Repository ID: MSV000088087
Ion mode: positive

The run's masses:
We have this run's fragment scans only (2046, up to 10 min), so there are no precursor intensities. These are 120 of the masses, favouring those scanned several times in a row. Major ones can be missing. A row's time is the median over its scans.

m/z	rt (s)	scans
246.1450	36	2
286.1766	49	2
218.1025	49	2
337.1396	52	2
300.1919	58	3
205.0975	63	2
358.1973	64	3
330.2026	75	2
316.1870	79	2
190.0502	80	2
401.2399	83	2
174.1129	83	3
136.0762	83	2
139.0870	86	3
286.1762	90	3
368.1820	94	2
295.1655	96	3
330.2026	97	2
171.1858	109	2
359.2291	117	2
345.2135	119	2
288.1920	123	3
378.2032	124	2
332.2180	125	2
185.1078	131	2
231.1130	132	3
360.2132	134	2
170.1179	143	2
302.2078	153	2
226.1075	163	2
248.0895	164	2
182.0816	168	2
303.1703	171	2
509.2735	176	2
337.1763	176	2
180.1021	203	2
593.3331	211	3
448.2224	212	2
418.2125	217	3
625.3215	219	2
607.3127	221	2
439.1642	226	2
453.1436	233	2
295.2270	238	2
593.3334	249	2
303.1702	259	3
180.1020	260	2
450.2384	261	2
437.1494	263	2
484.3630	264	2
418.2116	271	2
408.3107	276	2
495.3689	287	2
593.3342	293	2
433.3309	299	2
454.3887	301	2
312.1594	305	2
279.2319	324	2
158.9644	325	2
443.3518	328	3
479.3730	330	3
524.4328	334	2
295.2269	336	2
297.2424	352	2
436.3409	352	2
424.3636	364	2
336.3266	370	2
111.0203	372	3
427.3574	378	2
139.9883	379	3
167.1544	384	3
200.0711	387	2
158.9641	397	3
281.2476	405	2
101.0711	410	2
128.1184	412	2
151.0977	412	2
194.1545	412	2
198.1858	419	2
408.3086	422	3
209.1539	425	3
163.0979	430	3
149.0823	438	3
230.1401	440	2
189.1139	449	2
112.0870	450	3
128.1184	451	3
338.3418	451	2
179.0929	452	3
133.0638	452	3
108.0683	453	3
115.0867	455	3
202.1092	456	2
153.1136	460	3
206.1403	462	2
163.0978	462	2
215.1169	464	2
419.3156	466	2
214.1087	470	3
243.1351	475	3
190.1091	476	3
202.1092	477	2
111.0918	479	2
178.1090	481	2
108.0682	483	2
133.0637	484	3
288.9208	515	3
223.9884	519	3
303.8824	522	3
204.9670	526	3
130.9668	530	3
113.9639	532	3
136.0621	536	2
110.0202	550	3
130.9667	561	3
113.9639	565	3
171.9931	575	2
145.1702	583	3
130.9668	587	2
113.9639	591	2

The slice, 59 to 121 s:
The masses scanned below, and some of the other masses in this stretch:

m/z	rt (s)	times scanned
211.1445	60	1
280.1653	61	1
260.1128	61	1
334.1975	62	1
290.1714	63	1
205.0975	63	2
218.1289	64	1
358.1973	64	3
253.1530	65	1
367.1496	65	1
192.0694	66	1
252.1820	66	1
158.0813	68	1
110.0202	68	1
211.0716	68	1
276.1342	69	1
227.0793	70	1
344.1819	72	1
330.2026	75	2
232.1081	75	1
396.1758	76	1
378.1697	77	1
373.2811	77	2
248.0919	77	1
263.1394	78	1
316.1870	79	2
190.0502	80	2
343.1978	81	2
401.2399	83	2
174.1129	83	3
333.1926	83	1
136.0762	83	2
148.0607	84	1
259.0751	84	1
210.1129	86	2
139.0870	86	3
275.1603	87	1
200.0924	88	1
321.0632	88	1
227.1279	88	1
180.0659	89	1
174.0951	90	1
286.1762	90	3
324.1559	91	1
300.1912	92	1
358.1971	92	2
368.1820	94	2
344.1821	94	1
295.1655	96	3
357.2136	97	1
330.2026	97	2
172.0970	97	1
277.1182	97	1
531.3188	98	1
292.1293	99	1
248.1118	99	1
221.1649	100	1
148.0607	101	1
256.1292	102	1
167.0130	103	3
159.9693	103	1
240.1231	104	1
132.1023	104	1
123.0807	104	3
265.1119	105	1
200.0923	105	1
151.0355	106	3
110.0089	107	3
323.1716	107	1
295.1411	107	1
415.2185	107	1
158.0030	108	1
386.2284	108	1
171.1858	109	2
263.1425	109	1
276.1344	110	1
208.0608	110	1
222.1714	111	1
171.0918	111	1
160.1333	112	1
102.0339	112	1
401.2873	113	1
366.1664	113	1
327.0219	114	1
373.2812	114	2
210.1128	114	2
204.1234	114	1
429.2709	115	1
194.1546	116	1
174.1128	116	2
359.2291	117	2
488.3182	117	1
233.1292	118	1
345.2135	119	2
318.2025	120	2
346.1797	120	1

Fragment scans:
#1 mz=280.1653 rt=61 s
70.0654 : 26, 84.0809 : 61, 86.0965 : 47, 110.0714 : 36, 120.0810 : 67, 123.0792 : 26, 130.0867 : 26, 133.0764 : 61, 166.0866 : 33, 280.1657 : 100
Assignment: Best ion formula, uncertain: C14H22N3O3+. A better scan would help confirm this.
Peak assignments: 70.0654: C4H8N+; 84.0809: C5H10N+; 86.0965: C5H12N+; 110.0714: C5H8N3+; 120.0810: C8H10N+; 123.0792: C6H9N3+•; 130.0867: C6H12NO2+; 133.0764: C8H9N2+; 166.0866: C9H12NO2+; 280.1657: C14H22N3O3+ precursor

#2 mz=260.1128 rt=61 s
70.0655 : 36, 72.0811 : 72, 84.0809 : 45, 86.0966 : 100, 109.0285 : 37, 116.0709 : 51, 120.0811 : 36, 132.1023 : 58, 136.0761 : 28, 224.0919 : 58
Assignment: Ion C11H18NO6+, likely [M+H]+ of C11H17NO6; structure open. Likely class: Carboxylic acids and derivatives.
Peak assignments: 70.0655: C4H8N+; 72.0811: C4H10N+; 84.0809: C5H10N+; 86.0966: C5H12N+; 109.0285: C6H5O2+; 116.0709: C5H10NO2+; 120.0811: C8H10N+; 132.1023: C6H14NO2+; 136.0761: C8H10NO+; 224.0919: C11H14NO4+

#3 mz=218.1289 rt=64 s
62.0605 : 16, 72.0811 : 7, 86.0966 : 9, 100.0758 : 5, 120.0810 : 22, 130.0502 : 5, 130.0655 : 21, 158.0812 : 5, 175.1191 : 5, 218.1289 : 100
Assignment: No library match. Tentative formulas, best first: C12H16N3O+ 0.65. The first would be C12H15N3O as [M+H]+. Under C12H16N3O+: peaks explained: 130.0655 C9H8N+, 120.0810 C8H10N+, 100.0758 C5H10NO+, 86.0966 C5H12N+, 72.0811 C4H10N+, 62.0605 C2H8NO+.

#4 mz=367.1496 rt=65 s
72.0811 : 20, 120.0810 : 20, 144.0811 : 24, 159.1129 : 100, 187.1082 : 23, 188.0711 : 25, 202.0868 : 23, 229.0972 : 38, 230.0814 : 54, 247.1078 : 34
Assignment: Ion C17H23N2O7+, likely [M+H]+ of C17H22N2O7; structure open.
Peak assignments: 72.0811: C4H10N+; 120.0810: C8H10N+; 144.0811: C10H10N+; 159.1129: C7H15N2O2+; 187.1082: C8H15N2O3+; 188.0711: C11H10NO2+; 202.0868: C12H12NO2+; 229.0972: C13H13N2O2+; 230.0814: C13H12NO3+; 247.1078: C13H15N2O3+
Possible structures for C17H22N2O7 [M+H]+ (probability): 1-beta-D-Glucopyranosyl-L-tryptophan, NC(Cc1cn(C2OC(CO)C(O)C(O)C2O)c2ccccc12)C(=O)O 0.08; Tryptophan 2-C-mannoside, NC(Cc1c(C2OC(CO)C(O)C(O)C2O)[nH]c2ccccc12)C(=O)O 0.05; not listed 0.87

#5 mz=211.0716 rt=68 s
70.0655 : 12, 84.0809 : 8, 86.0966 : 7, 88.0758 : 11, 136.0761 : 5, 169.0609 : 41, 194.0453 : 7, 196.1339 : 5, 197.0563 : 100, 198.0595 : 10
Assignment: Ion C9H11N2O4+, likely [M+H]+ of C9H10N2O4; structure open.
Peak assignments: 70.0655: C4H8N+; 136.0761: C8H10NO+; 169.0609: C7H9N2O3+; 194.0453: C9H8NO4+; 197.0563: C8H9N2O4+

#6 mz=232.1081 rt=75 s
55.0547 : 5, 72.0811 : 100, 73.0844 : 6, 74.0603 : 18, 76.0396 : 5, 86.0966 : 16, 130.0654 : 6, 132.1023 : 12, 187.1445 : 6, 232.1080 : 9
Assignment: Best ion formula, uncertain: C12H14N3O2+.
Peak assignments: 55.0547: C4H7+; 72.0811: C4H10N+; 74.0603: C3H8NO+; 76.0396: C2H6NO2+; 130.0654: C9H8N+; 232.1080: C12H14N3O2+ precursor

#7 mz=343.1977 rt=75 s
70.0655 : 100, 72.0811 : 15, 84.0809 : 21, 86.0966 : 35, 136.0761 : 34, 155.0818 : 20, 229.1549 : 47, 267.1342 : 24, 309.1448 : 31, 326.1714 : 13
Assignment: Ion C15H27N4O5+, likely [M+H]+ of C15H26N4O5; structure open.
Peak assignments: 70.0655: C4H8N+; 72.0811: C4H10N+; 84.0809: C5H10N+; 86.0966: C5H12N+; 136.0761: C8H10NO+; 155.0818: C7H11N2O2+; 229.1549: C11H21N2O3+; 267.1342: C13H19N2O4+; 326.1714: C15H24N3O5+

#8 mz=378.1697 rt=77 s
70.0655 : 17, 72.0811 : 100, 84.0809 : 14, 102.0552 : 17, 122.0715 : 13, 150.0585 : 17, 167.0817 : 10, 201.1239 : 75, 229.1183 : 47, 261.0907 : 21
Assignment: Ion C15H28N3O6S+, likely [M+H]+ of C15H27N3O6S; structure open.
Peak assignments: 70.0655: C4H8N+; 72.0811: C4H10N+; 84.0809: C5H10N+; 102.0552: C4H8NO2+; 122.0715: C6H8N3+; 150.0585: C5H12NO2S+; 167.0817: C8H11N2O2+; 201.1239: C9H17N2O3+; 229.1183: C10H17N2O4+; 261.0907: C10H17N2O4S+
Possible structures for C15H27N3O6S [M+H]+ (probability): Val-Glu-Met, CSCCC(NC(=O)C(CCC(=O)O)NC(=O)C(N)C(C)C)C(=O)O 0.50; not listed 0.50

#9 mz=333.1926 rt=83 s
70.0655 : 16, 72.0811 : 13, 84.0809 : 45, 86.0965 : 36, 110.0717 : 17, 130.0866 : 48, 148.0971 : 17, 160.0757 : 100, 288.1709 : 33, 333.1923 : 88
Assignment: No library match. Tentative formulas, best first: C17H25N4O3+ 0.32. Neutral losses: CH3NO to 288.1709. Small ions: 148.0971 C6H14NO3+, 130.0866 C6H12NO2+, 110.0717 C5H8N3+, 86.0965 C5H12N+, 84.0809 C5H10N+, 72.0811 C4H10N+, 70.0655 C4H8N+. Possible markers: 110.0717 (histidine immonium), 86.0965 (leucine or isoleucine immonium), 84.0809 (lysine or pipecolate immonium).

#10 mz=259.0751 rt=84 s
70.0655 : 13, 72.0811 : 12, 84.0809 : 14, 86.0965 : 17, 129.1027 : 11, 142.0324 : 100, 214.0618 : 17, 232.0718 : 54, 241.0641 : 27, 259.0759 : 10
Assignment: Composition C10H15N2O4S+; not identified further. Likely class: Carboxylic acids and derivatives.
Peak assignments: 70.0655: C4H8N+; 72.0811: C4H10N+; 84.0809: C5H10N+; 86.0965: C5H12N+; 129.1027: C6H13N2O+; 142.0324: C6H8NOS+; 241.0641: C10H13N2O3S+; 259.0759: C10H15N2O4S+ precursor

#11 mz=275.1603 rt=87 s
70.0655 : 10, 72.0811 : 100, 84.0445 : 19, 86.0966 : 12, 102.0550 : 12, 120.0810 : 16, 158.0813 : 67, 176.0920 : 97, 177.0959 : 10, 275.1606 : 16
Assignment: Ion C12H23N2O5+, likely [M+H]+ of C12H22N2O5; structure open. Likely class: Carboxylic acids and derivatives.
Peak assignments: 70.0655: C4H8N+; 72.0811: C4H10N+; 84.0445: C4H6NO+; 86.0966: C5H12N+; 102.0550: C4H8NO2+; 120.0810: C8H10N+; 158.0813: C7H12NO3+; 176.0920: C7H14NO4+; 275.1606: C12H23N2O5+ precursor
Possible structures for C12H22N2O5 [M+H]+ (probability): CCOC(=O)C(CCC(=O)O)NC(=O)C(N)C(C)C (in silico) 0.20; not listed 0.80

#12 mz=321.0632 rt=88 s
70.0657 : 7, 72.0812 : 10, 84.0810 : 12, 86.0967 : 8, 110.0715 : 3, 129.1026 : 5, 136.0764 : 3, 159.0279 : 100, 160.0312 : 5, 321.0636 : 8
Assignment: Tentatively 5'-Methylthioinosine, CSCC1OC(n2cnc3c(=O)[nH]cnc32)C(O)C1O or a related isomer (C11H14N4O4S, [M+Na]+).
Peak assignments: 70.0657: C4H8N+; 72.0812: C4H10N+; 84.0810: C5H10N+; 86.0967: C5H12N+; 159.0279: C5H4N4NaO+; 321.0636: C11H14N4NaO4S+ precursor
Possible structures for C11H14N4O4S [M+Na]+ (probability): 5'-Methylthioinosine, CSCC1OC(n2cnc3c(=O)[nH]cnc32)C(O)C1O 0.24; CC1(n2cnc3c(=O)[nH]cnc32)OC(CO)C(O)C1S 0.06; not listed 0.70

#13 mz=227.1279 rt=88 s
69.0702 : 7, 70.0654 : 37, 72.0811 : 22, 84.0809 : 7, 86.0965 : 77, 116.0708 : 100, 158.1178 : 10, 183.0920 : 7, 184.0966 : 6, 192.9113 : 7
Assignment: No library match. No formula scored well. Small ions: 158.1178 C8H16NO2+, 86.0965 C5H12N+, 84.0809 C5H10N+, 72.0811 C4H10N+, 70.0654 C4H8N+, 69.0702 C5H9+. Possible markers: 86.0965 (leucine or isoleucine immonium), 70.0654 (proline immonium).

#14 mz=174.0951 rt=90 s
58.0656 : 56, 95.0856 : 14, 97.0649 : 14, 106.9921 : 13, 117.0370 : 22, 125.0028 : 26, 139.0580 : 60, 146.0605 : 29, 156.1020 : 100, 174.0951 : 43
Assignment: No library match. No formula scored well. Neutral losses: H2O + NH3 to 139.0580. Small ions: 97.0649 C6H9O+, 95.0856 C7H11+, 58.0656 C3H8N+.

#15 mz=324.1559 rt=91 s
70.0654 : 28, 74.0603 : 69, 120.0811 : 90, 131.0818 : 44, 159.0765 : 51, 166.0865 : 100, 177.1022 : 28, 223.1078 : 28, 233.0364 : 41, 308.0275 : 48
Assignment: [M+H]+ of C15H21N3O5; probably Thr-Gly-Phe, CC(O)C(N)C(=O)NCC(=O)NC(Cc1ccccc1)C(=O)O or a near isomer.
Peak assignments: 70.0654: C4H8N+; 74.0603: C3H8NO+; 120.0811: C8H10N+; 131.0818: C5H11N2O2+; 159.0765: C6H11N2O3+; 166.0865: C9H12NO2+; 177.1022: C10H13N2O+; 223.1078: C11H15N2O3+

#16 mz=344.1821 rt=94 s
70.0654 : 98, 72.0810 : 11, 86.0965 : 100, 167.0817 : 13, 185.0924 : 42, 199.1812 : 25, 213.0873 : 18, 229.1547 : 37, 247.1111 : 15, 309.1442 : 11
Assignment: Ion C15H26N3O6+, likely [M+H]+ of C15H25N3O6; structure open.
Peak assignments: 70.0654: C4H8N+; 72.0810: C4H10N+; 86.0965: C5H12N+; 167.0817: C8H11N2O2+; 185.0924: C8H13N2O3+; 199.1812: C11H23N2O+; 213.0873: C9H13N2O4+; 229.1547: C11H21N2O3+; 309.1442: C15H21N2O5+

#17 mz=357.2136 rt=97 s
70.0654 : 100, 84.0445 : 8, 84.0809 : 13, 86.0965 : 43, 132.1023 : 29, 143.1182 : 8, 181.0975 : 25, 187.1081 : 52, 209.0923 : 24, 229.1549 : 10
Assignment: Ion C16H29N4O5+, likely [M+H]+ of C16H28N4O5; structure open. Likely class: Polypeptides.
Peak assignments: 70.0654: C4H8N+; 84.0445: C4H6NO+; 84.0809: C5H10N+; 86.0965: C5H12N+; 132.1023: C6H14NO2+; 143.1182: C7H15N2O+; 181.0975: C9H13N2O2+; 187.1081: C8H15N2O3+; 209.0923: C10H13N2O3+; 229.1549: C11H21N2O3+

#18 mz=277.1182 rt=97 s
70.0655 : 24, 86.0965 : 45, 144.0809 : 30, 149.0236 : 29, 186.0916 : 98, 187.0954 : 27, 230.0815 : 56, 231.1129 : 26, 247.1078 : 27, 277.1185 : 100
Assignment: Ion C14H17N2O4+, likely [M+H]+ of C14H16N2O4; structure open.
Peak assignments: 70.0655: C4H8N+; 86.0965: C5H12N+; 144.0809: C10H10N+; 149.0236: C8H5O3+; 186.0916: C12H12NO+; 230.0815: C13H12NO3+; 231.1129: C13H15N2O2+; 247.1078: C13H15N2O3+; 277.1185: C14H17N2O4+ precursor

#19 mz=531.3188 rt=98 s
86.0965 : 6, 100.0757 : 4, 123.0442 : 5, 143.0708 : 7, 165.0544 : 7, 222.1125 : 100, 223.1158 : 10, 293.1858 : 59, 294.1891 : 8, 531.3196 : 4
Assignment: Likely Kukoamine A, O=C(CCc1ccc(O)c(O)c1)NCCCNCCCCNCCCNC(=O)CCc1ccc(O)c(O)c1 (C28H42N4O6, [M+H]+).
Peak assignments: 86.0965: C5H12N+; 100.0757: C5H10NO+; 123.0442: C7H7O2+; 143.0708: C7H11O3+; 165.0544: C9H9O3+; 222.1125: C12H16NO3+; 293.1858: C16H25N2O3+; 531.3196: C28H43N4O6+ precursor
Possible structures for C28H42N4O6 [M+H]+ (probability): Kukoamine A, O=C(CCc1ccc(O)c(O)c1)NCCCNCCCCNCCCNC(=O)CCc1ccc(O)c(O)c1 0.79; Kukoamine B, NCCCN(CCCCNCCCNC(=O)CCc1ccc(O)c(O)c1)C(=O)CCc1ccc(O)c(O)c1 0.14; not listed 0.07

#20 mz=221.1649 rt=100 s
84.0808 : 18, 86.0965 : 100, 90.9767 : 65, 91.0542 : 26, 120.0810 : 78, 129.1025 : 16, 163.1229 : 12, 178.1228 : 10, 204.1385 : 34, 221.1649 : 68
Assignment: Ion C13H21N2O+, likely [M+H]+ of C13H20N2O; structure open. Likely class: Benzene and substituted derivatives.
Peak assignments: 84.0808: C5H10N+; 86.0965: C5H12N+; 91.0542: C7H7+; 120.0810: C8H10N+; 129.1025: C6H13N2O+; 163.1229: C10H15N2+; 178.1228: C11H16NO+; 204.1385: C13H18NO+; 221.1649: C13H21N2O+ precursor
Possible structures for C13H20N2O [M+H]+ (probability): N-(5-aminopentyl)-2-phenylacetamide, NCCCCCNC(=O)Cc1ccccc1 (in silico) 0.20; not listed 0.80

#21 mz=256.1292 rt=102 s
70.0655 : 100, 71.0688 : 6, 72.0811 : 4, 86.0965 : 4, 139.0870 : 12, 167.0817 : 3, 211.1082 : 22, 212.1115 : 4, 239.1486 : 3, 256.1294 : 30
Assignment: Composition C11H18N3O4+; not identified further.
Peak assignments: 70.0655: C4H8N+; 139.0870: C7H11N2O+; 211.1082: C10H15N2O3+; 256.1294: C11H18N3O4+ precursor

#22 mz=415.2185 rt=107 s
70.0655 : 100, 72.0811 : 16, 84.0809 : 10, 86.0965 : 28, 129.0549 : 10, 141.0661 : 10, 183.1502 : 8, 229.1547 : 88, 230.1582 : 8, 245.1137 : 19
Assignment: Ion C18H31N4O7+, likely [M+H]+ of C18H30N4O7; structure open.
Peak assignments: 70.0655: C4H8N+; 72.0811: C4H10N+; 84.0809: C5H10N+; 86.0965: C5H12N+; 129.0549: C6H9O3+; 141.0661: C6H9N2O2+; 183.1502: C10H19N2O+; 229.1547: C11H21N2O3+; 245.1137: C10H17N2O5+

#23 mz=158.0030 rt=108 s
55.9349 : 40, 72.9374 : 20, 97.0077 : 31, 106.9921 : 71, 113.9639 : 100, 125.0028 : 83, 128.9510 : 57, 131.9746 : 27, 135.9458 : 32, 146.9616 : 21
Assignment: Likely inorganic or metal-containing ion. A better scan would help confirm this.

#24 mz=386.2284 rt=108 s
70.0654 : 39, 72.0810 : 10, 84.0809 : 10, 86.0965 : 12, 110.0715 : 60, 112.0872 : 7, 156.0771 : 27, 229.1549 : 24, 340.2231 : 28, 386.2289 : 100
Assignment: Best ion formula, uncertain: C18H32N3O6+.
Peak assignments: 70.0654: C4H8N+; 72.0810: C4H10N+; 84.0809: C5H10N+; 86.0965: C5H12N+; 110.0715: C5H8N3+; 112.0872: C5H10N3+; 156.0771: C6H10N3O2+; 229.1549: C11H21N2O3+; 340.2231: C17H30N3O4+; 386.2289: C18H32N3O6+ precursor

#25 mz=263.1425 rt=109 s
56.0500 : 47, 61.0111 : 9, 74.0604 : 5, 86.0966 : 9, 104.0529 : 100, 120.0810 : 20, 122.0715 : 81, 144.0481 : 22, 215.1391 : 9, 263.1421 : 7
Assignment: Ion C11H23N2O3S+, likely [M+H]+ of C11H22N2O3S; structure open.
Peak assignments: 56.0500: C3H6N+; 61.0111: C2H5S+; 74.0604: C3H8NO+; 86.0966: C5H12N+; 104.0529: C4H10NS+; 120.0810: C8H10N+; 144.0481: C6H10NOS+; 215.1391: C10H19N2O3+; 263.1421: C11H23N2O3S+ precursor
Possible structures for C11H22N2O3S [M+H]+ (probability): Met-Leu, CSCCC(N)C(=O)NC(CC(C)C)C(=O)O 0.21; methionylisoleucine, CCC(C)C(NC(=O)C(N)CCSC)C(=O)O 0.16; not listed 0.63

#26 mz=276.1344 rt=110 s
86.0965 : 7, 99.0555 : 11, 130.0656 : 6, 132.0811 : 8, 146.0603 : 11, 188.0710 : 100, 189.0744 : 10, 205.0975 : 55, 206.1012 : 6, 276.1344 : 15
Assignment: [M+H]+ of C14H17N3O3; probably Alanyl-tryptophan, CC(N)C(=O)NC(Cc1c[nH]c2ccccc12)C(=O)O or a near isomer. Likely class: Carboxylic acids and derivatives.
Peak assignments: 86.0965: C5H12N+; 99.0555: C4H7N2O+; 130.0656: C9H8N+; 132.0811: C9H10N+; 146.0603: C9H8NO+; 188.0710: C11H10NO2+; 205.0975: C11H13N2O2+; 276.1344: C14H18N3O3+ precursor

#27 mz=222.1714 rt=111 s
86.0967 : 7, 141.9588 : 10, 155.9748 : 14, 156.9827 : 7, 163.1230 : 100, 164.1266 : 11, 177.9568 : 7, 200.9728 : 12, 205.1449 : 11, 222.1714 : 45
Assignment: Ion C11H20N5+, likely [M+H]+ of C11H19N5; structure open.
Peak assignments: 86.0967: C5H12N+; 163.1230: C10H15N2+; 205.1449: C11H17N4+; 222.1714: C11H20N5+ precursor

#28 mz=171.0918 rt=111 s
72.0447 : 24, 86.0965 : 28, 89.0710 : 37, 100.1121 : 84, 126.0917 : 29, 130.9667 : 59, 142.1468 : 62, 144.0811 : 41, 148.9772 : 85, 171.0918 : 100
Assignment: Best ion formula, uncertain: C11H11N2+. The call may need more than this one scan. Much of the strong signal is not assigned to this ion.

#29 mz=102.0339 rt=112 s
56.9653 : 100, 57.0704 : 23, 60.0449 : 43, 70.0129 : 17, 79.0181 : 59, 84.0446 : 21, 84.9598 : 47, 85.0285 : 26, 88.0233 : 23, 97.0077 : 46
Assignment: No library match. No formula scored well.

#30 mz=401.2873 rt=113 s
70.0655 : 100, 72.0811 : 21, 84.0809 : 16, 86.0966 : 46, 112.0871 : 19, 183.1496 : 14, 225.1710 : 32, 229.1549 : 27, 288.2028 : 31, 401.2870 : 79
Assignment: Tentatively Arg-Ile-Ile, CCC(C)C(NC(=O)C(NC(=O)C(N)CCCN=C(N)N)C(C)CC)C(=O)O or a related isomer (C18H36N6O4, [M+H]+).
Peak assignments: 70.0655: C4H8N+; 72.0811: C4H10N+; 84.0809: C5H10N+; 86.0966: C5H12N+; 112.0871: C5H10N3+; 183.1496: C10H19N2O+; 225.1710: C11H21N4O+; 229.1549: C11H21N2O3+; 288.2028: C12H26N5O3+; 401.2870: C18H37N6O4+ precursor
Possible structures for C18H36N6O4 [M+H]+ (probability): Arg-Ile-Ile, CCC(C)C(NC(=O)C(NC(=O)C(N)CCCN=C(N)N)C(C)CC)C(=O)O 0.10; Arg-Leu-Leu, CC(C)CC(NC(=O)C(CC(C)C)NC(=O)C(N)CCCN=C(N)N)C(=O)O 0.05; Arg-Leu-Ile, CCC(C)C(NC(=O)C(CC(C)C)NC(=O)C(N)CCCN=C(N)N)C(=O)O 0.04; not listed 0.81

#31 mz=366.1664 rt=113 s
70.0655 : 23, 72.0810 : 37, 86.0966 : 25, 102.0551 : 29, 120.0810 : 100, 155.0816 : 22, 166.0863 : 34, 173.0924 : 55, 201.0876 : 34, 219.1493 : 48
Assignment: Tentatively Glu-Ala-Phe, CC(NC(=O)C(N)CCC(=O)O)C(=O)NC(Cc1ccccc1)C(=O)O or a related isomer (C17H23N3O6, [M+H]+).
Peak assignments: 70.0655: C4H8N+; 72.0810: C4H10N+; 86.0966: C5H12N+; 102.0551: C4H8NO2+; 120.0810: C8H10N+; 155.0816: C7H11N2O2+; 166.0863: C9H12NO2+; 173.0924: C7H13N2O3+; 201.0876: C8H13N2O4+; 219.1493: C13H19N2O+
Possible structures for C17H23N3O6 [M+H]+ (probability): Glu-Ala-Phe, CC(NC(=O)C(N)CCC(=O)O)C(=O)NC(Cc1ccccc1)C(=O)O 0.42; not listed 0.58

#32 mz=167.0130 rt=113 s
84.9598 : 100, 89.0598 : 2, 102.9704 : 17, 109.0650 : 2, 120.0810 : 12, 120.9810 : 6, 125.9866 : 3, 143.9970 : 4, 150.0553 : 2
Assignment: Probably not a sample metabolite as such: calcium adduct ion, CaC5H7N2O2+.

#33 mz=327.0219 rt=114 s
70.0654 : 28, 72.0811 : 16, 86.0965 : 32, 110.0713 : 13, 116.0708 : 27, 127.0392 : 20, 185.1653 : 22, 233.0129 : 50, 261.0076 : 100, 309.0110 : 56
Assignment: Likely Hirudonucleodisulfide b, CSc1c(C(O)CO)sc2nc3[nH]c(=O)[nH]c(=O)c3nc12 (C11H10N4O4S2, [M+H]+).
Peak assignments: 110.0713: C5H8N3+; 127.0392: C6H7O3+; 233.0129: C9H5N4O2S+; 309.0110: C11H9N4O3S2+
Possible structures for C11H10N4O4S2 [M+H]+ (probability): Hirudonucleodisulfide b, CSc1c(C(O)CO)sc2nc3[nH]c(=O)[nH]c(=O)c3nc12 0.72; not listed 0.28

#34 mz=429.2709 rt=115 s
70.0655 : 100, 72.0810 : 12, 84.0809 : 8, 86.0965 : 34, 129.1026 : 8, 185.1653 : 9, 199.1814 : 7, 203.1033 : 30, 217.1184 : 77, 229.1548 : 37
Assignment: Ion C20H37N4O6+, likely [M+H]+ of C20H36N4O6; structure open.
Peak assignments: 70.0655: C4H8N+; 72.0810: C4H10N+; 84.0809: C5H10N+; 86.0965: C5H12N+; 129.1026: C6H13N2O+; 185.1653: C10H21N2O+; 199.1814: C11H23N2O+; 203.1033: C8H15N2O4+; 217.1184: C9H17N2O4+; 229.1548: C11H21N2O3+

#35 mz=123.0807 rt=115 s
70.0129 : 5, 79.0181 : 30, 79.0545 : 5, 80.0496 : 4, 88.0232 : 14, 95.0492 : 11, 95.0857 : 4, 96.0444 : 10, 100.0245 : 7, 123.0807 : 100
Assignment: Ion C8H11O+, likely [M+H]+ of C8H10O; structure open.
Peak assignments: 79.0181: C5H3O+; 79.0545: C6H7+; 95.0492: C6H7O+; 95.0857: C7H11+; 123.0807: C8H11O+ precursor
Possible structures for C8H10O [M+H]+ (probability): 1-Phenylethanol, CC(O)c1ccccc1 0.12; 2-Phenylethanol, OCCc1ccccc1 0.05; 2-Methylbenzyl alcohol, Cc1ccccc1CO 0.05; not listed 0.78

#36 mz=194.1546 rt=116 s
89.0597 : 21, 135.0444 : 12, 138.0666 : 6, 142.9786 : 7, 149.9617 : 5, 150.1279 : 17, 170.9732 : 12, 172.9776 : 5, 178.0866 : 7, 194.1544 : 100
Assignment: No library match. No formula scored well. Small ions: 150.1279 C10H16N+.

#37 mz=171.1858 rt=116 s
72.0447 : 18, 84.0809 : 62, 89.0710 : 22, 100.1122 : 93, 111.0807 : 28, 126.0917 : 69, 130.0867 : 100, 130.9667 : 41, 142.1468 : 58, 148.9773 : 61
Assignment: Ion C10H23N2+, likely [M+H]+ of C10H22N2; structure open. Much of the strong signal is not assigned to this ion.

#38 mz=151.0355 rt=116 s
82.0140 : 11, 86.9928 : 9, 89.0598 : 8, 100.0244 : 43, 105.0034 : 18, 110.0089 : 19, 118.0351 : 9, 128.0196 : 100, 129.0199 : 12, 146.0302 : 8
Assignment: Probably not a sample metabolite as such: magnesium adduct ion, MgC5H7N2O2+.

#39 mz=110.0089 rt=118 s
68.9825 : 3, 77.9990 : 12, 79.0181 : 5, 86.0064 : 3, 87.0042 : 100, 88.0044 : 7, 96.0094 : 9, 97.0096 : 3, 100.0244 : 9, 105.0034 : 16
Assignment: Probably not a sample metabolite as such: magnesium adduct ion, MgC3H4NO2+.

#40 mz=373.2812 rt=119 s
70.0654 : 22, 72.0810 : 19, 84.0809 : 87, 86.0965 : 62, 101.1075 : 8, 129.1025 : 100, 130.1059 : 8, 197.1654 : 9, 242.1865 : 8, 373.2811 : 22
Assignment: Tentatively Lys-Ile-Leu, CCC(C)C(NC(=O)C(N)CCCCN)C(=O)NC(CC(C)C)C(=O)O or a related isomer (C18H36N4O4, [M+H]+).
Peak assignments: 70.0654: C4H8N+; 72.0810: C4H10N+; 84.0809: C5H10N+; 86.0965: C5H12N+; 101.1075: C5H13N2+; 129.1025: C6H13N2O+; 197.1654: C11H21N2O+; 242.1865: C12H24N3O2+; 373.2811: C18H37N4O4+ precursor

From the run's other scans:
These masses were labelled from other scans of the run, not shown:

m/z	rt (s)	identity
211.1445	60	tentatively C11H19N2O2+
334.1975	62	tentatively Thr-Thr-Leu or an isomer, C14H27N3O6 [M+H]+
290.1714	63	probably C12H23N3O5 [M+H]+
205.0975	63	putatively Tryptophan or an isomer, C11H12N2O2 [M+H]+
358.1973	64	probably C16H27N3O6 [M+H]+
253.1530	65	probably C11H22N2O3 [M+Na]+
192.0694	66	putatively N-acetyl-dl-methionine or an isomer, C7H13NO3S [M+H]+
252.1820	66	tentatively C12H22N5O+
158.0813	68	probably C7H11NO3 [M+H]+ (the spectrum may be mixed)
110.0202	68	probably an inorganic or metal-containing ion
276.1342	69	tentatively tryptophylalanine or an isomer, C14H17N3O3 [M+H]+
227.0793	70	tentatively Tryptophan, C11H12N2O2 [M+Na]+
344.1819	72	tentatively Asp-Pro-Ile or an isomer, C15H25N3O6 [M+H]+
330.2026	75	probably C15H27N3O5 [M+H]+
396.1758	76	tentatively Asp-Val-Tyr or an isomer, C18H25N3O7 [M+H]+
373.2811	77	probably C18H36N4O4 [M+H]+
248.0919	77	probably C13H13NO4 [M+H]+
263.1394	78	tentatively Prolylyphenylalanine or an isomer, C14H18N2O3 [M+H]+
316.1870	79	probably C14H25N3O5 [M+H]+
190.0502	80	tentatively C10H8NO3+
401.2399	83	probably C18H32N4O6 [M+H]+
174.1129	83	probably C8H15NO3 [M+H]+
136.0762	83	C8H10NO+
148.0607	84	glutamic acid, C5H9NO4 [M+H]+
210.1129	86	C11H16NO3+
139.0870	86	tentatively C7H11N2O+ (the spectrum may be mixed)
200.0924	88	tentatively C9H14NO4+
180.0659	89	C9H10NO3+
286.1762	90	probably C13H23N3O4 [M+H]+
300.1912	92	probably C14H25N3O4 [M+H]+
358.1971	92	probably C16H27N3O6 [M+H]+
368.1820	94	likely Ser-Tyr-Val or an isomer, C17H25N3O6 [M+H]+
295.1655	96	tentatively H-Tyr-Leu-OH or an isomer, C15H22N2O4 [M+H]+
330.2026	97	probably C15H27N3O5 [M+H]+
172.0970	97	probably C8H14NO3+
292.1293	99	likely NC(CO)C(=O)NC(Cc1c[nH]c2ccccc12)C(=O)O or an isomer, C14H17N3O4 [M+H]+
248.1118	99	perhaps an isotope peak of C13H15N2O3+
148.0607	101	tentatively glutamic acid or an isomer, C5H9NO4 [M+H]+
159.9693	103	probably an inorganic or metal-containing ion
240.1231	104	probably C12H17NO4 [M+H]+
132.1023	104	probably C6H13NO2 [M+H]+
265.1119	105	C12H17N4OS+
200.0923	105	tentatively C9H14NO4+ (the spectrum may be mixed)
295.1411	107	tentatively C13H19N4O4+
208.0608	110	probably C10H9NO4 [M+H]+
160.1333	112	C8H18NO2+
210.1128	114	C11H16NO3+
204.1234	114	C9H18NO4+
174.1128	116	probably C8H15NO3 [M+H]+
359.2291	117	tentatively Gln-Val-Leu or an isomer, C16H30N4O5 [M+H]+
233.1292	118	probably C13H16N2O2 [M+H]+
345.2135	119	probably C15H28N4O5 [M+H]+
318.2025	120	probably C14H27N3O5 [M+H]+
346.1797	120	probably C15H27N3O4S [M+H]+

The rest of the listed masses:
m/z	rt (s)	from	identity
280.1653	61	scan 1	tentatively C14H22N3O3+
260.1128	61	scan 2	probably C11H17NO6 [M+H]+
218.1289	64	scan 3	unassigned
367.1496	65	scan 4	probably C17H22N2O7 [M+H]+
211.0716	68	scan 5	probably C9H10N2O4 [M+H]+
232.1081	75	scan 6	tentatively C12H14N3O2+
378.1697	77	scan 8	probably C15H27N3O6S [M+H]+
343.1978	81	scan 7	probably C15H26N4O5 [M+H]+
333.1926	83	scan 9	unassigned
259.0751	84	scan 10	C10H15N2O4S+
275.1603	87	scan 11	probably C12H22N2O5 [M+H]+
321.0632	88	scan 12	tentatively 5'-Methylthioinosine or an isomer, C11H14N4O4S [M+Na]+
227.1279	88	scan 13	unassigned
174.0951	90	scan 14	unassigned
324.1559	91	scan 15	likely Thr-Gly-Phe or an isomer, C15H21N3O5 [M+H]+
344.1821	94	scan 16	probably C15H25N3O6 [M+H]+
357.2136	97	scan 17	probably C16H28N4O5 [M+H]+
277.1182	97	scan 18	probably C14H16N2O4 [M+H]+
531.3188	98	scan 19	likely Kukoamine A, C28H42N4O6 [M+H]+
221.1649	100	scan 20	probably C13H20N2O [M+H]+
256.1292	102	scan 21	C11H18N3O4+
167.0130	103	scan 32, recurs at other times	probably a calcium adduct ion (perhaps background, or a peak's tail)
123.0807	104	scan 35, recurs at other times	probably C8H10O [M+H]+ (perhaps background, or a peak's tail)
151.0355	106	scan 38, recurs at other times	probably a magnesium adduct ion (perhaps background, or a peak's tail)
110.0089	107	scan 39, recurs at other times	probably a magnesium adduct ion (perhaps background, or a peak's tail)
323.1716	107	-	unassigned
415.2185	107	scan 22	probably C18H30N4O7 [M+H]+
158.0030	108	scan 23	probably an inorganic or metal-containing ion
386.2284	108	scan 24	tentatively C18H32N3O6+
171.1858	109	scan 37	probably C10H22N2 [M+H]+ (the spectrum may be mixed)
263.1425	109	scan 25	probably C11H22N2O3S [M+H]+
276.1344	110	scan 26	likely Alanyl-tryptophan or an isomer, C14H17N3O3 [M+H]+
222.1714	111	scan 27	probably C11H19N5 [M+H]+
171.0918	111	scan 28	tentatively C11H11N2+ (the spectrum may be mixed)
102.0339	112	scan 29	unassigned
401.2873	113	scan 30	tentatively Arg-Ile-Ile or an isomer, C18H36N6O4 [M+H]+
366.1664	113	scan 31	tentatively Glu-Ala-Phe or an isomer, C17H23N3O6 [M+H]+
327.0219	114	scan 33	likely Hirudonucleodisulfide b, C11H10N4O4S2 [M+H]+
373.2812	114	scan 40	tentatively Lys-Ile-Leu or an isomer, C18H36N4O4 [M+H]+
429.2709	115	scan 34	probably C20H36N4O6 [M+H]+
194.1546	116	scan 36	unassigned
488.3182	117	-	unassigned